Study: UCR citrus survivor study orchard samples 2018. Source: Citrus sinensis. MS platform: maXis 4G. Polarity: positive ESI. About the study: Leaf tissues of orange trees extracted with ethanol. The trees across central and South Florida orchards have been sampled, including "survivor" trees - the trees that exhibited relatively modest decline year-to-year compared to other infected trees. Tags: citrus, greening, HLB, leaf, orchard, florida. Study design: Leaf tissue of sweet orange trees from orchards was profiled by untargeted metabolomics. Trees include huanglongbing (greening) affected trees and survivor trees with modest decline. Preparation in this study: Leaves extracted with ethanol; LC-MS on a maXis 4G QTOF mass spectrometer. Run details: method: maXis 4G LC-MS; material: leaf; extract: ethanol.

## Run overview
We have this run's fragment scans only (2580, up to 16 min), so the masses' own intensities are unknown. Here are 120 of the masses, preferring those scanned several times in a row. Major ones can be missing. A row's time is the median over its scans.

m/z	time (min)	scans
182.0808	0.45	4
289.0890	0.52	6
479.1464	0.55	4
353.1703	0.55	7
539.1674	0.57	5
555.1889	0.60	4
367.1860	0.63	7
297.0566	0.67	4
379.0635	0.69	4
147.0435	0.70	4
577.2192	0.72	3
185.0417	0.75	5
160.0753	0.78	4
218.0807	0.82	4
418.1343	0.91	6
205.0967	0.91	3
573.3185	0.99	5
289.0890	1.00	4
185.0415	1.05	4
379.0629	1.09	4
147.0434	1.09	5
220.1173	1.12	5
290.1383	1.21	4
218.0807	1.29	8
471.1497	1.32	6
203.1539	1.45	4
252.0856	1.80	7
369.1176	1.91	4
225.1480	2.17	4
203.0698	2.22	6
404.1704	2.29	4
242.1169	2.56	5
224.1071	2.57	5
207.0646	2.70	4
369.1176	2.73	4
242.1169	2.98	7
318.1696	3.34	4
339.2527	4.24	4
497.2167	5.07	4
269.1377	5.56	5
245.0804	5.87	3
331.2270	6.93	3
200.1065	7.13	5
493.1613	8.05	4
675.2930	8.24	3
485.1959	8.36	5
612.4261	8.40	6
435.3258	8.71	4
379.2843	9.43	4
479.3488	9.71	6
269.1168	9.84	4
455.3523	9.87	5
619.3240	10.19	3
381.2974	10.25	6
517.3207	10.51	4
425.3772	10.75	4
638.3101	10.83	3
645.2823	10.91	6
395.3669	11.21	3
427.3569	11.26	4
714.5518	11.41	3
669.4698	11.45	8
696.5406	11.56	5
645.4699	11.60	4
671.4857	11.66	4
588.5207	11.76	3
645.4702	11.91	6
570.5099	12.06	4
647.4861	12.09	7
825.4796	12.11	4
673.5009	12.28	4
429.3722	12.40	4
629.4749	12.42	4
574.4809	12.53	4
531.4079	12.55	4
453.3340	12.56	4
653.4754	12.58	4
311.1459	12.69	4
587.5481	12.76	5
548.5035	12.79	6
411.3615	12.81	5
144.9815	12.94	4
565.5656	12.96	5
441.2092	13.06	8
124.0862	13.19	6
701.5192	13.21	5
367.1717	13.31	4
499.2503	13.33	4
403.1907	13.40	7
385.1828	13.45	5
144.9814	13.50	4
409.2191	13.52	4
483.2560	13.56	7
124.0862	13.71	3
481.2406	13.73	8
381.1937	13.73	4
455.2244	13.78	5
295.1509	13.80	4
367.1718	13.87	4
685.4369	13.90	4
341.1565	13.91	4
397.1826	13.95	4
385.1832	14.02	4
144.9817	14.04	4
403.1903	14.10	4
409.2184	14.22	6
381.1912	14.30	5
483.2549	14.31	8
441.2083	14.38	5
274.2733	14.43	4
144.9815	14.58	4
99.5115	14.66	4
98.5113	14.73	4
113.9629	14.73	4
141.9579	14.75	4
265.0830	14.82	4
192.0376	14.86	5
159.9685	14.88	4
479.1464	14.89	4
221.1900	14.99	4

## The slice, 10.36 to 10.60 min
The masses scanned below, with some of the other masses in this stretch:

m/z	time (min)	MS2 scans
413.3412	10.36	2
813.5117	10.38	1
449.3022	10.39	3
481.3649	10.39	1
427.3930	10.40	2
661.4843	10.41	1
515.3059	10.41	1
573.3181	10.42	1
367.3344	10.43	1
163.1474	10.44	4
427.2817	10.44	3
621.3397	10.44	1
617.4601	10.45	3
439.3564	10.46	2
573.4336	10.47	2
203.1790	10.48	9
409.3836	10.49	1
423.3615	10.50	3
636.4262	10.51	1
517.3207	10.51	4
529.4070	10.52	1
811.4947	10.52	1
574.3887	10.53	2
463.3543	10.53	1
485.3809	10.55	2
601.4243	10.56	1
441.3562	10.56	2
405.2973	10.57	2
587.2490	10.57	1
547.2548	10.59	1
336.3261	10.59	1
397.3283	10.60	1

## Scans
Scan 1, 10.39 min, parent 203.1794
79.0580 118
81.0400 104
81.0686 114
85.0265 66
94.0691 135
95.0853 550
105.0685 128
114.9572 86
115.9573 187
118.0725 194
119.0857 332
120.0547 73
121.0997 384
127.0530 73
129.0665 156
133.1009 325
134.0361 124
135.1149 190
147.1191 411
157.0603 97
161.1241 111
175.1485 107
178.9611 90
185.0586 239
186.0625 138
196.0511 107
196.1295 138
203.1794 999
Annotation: Composition C15H23+; not identified further.

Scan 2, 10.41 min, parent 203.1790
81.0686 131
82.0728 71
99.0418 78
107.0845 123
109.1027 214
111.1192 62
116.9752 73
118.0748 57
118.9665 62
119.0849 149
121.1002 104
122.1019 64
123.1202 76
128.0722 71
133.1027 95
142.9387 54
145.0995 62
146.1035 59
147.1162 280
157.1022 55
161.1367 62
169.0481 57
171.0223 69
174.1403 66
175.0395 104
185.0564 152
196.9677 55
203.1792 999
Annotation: Composition C15H23+; not identified further.

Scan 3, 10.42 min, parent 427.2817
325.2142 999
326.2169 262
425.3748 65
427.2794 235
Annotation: Ion C25H40NaO4+, likely [M+Na]+ of C25H40O4; structure open. (p = 0.90).
Peaks: 325.2142 C22H29O2+; 427.2794 C25H40NaO4+ (precursor)
Ranked candidates for C25H40O4 [M+Na]+: CCC(C)C(=O)OC1CC(C)CC2C(C)=CC(C)C(CCC3CCCC(=O)O3)C12 6%; CCC(C)C(=O)OC12CC3CC(C4(O)CCCC4)(C1)CC(C1(O)CCCC1)(C3)C2 4%; something else 90%

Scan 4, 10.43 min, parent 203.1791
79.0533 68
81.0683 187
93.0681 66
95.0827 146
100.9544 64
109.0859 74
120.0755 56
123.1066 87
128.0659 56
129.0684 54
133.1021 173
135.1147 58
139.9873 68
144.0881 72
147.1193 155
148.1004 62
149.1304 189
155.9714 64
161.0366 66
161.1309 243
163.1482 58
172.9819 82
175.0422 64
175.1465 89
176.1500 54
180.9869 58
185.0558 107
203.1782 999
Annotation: Ion formula probably C15H23+.

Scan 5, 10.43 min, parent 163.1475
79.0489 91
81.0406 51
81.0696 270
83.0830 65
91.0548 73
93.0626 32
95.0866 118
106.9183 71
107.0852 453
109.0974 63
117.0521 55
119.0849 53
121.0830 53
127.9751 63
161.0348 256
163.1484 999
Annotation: Composition C12H19+; not identified further.

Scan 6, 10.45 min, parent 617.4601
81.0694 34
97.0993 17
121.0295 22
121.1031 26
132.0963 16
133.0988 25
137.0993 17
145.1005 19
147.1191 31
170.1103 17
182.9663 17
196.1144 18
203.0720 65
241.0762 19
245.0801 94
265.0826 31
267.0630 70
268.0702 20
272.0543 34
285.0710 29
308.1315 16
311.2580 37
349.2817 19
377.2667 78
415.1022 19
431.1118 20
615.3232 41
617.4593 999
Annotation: By mass alone: 145.1005 C11H13+, 81.0694 C6H9+. Formula: undetermined. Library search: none.

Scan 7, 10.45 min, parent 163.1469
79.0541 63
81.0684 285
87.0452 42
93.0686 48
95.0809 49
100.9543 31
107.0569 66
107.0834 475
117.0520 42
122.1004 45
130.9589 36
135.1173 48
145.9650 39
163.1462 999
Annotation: Composition C12H19+; not identified further. A better scan would help confirm this.

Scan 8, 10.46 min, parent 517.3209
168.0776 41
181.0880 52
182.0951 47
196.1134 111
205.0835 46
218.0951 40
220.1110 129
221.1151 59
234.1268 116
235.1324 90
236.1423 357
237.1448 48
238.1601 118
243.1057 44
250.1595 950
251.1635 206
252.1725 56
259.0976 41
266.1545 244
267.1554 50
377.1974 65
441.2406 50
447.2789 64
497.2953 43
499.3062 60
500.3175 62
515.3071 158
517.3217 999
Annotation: Ion formula probably C36H41N2O+. A better scan would help confirm this.

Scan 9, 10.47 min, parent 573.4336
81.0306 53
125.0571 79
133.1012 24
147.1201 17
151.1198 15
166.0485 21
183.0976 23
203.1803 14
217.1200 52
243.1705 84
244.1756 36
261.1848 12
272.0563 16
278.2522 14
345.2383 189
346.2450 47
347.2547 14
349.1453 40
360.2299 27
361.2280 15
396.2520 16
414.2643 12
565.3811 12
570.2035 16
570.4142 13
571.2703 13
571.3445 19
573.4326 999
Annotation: Ion formula probably C30H62NaO8+. This ion alone may not settle the call.

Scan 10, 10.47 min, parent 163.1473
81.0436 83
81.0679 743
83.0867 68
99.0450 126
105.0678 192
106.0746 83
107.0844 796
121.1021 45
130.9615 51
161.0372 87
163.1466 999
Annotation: Composition C12H19+; not identified further. A better scan would help confirm this.

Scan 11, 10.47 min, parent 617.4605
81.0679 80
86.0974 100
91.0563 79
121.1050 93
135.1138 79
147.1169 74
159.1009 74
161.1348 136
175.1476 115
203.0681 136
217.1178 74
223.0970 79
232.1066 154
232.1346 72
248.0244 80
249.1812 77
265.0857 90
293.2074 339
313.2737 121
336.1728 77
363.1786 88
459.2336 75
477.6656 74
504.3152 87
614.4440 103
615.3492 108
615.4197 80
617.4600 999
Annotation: By mass alone: 159.1009 C8H15O3+, 147.1169 C11H15+. Formula: undetermined. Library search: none.

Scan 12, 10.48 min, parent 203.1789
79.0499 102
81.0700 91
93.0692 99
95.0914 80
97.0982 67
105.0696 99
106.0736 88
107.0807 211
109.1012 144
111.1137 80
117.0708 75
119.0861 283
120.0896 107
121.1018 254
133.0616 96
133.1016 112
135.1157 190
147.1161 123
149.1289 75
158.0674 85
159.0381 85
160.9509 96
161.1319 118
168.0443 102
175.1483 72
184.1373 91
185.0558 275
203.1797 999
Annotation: Composition C15H23+; not identified further.

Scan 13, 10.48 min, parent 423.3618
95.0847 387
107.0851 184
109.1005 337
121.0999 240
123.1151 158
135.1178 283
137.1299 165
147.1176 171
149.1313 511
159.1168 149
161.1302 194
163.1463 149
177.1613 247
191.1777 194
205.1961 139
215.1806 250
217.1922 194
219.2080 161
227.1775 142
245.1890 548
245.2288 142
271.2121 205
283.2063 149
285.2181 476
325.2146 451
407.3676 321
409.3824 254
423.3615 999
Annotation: Composition C30H47O+; not identified further. A better scan would help confirm this.

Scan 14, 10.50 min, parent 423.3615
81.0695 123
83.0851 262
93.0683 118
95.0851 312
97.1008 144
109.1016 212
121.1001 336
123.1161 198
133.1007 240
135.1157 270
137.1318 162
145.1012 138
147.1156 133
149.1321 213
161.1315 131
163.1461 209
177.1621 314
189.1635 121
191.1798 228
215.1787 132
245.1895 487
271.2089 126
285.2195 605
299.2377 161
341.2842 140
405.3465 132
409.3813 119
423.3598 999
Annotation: Ion formula probably C30H47O+. (p = 0.82).
Peaks: 81.0695 C6H9+; 83.0851 C6H11+; 95.0851 C7H11+; 97.1008 C7H13+; 121.1001 C9H13+; 123.1161 C9H15+; 133.1007 C10H13+; 135.1157 C10H15+; 137.1318 C10H17+; 145.1012 C11H13+; 147.1156 C11H15+; 149.1321 C11H17+; 161.1315 C12H17+; 177.1621 C13H21+; 189.1635 C14H21+; 215.1787 C16H23+; 245.1895 C17H25O+; 285.2195 C20H29O+; 423.3598 C30H47O+ (precursor)

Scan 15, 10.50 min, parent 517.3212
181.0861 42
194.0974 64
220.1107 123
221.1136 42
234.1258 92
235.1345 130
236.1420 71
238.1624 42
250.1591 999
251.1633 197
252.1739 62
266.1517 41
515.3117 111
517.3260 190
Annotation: Ion formula probably C36H41N2O+. A better scan would help confirm this.

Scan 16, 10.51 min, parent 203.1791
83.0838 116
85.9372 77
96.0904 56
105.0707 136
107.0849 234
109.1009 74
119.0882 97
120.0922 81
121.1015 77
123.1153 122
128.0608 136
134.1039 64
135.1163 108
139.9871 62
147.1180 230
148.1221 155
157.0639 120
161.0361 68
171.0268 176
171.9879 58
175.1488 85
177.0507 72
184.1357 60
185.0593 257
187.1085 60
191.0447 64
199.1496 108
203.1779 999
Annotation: Composition C15H23+; not identified further.

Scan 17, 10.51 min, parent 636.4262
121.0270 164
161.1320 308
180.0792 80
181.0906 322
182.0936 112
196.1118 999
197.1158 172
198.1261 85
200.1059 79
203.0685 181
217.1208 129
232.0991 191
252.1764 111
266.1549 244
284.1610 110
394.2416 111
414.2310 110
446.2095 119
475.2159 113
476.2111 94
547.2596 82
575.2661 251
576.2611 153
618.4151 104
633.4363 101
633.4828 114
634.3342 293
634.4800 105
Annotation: Precursor loses H2O to 618.4151. By mass alone: 161.1320 C12H17+. Formula: undetermined. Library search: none.

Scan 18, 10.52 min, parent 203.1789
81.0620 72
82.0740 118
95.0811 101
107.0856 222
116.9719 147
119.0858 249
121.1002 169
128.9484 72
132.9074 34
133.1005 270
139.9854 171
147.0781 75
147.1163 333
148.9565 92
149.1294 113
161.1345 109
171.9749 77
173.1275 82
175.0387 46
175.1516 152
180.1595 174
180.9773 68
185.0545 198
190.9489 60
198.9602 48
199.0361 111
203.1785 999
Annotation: Composition C15H23+; not identified further.

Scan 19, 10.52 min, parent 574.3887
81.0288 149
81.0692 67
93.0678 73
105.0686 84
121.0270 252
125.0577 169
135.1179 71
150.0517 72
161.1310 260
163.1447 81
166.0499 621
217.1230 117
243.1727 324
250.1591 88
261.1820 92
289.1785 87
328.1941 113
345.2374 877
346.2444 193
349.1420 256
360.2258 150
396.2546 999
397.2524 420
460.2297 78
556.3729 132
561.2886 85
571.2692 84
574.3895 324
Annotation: By mass alone: 161.1310 C12H17+, 105.0686 C8H9+, 81.0692 C6H9+. Formula: undetermined. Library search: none.

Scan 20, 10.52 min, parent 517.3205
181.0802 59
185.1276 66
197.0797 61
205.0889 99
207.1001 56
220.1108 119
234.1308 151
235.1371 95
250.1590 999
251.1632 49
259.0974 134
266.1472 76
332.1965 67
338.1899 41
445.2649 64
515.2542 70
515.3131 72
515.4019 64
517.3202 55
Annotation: Ion formula probably C36H41N2O+. A better scan would help confirm this.

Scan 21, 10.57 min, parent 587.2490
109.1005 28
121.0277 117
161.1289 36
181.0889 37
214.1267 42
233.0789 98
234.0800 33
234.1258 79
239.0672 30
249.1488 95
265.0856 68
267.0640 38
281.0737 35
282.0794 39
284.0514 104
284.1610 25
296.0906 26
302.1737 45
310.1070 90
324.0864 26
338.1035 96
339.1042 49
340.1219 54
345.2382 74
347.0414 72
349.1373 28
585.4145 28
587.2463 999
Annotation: By mass alone: 109.1005 C8H13+. Formula: undetermined. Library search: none.

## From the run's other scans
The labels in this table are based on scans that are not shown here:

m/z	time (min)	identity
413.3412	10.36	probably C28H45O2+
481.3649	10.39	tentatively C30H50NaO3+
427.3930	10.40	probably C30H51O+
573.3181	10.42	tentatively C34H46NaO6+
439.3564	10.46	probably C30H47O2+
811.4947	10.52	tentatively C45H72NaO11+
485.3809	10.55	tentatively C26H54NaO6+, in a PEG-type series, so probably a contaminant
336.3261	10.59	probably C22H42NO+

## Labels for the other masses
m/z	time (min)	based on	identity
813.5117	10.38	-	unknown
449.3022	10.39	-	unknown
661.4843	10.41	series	probably a PEG-type polymer or detergent, in a series with steps of C2H4O
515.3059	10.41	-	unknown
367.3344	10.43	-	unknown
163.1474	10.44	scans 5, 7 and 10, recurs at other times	probably C12H19+ (perhaps background, or a peak's tail)
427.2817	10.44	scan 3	probably C25H40O4 [M+Na]+
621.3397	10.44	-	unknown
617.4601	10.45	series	probably a PEG-type polymer or detergent, in a series with steps of C2H4O
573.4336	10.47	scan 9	tentatively C30H62NaO8+, in a PEG-type series, so probably a contaminant
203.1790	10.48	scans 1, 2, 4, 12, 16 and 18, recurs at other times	probably C15H23+ (perhaps background, or a peak's tail)
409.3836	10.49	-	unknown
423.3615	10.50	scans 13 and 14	probably C30H47O+
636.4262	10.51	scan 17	unknown
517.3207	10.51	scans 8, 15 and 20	tentatively C36H41N2O+
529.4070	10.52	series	probably a PEG-type polymer or detergent, in a series with steps of C2H4O
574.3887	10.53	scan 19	unknown
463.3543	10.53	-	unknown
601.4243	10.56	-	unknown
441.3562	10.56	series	probably a PEG-type polymer or detergent, in a series with steps of C2H4O
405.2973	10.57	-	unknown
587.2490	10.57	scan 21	unknown
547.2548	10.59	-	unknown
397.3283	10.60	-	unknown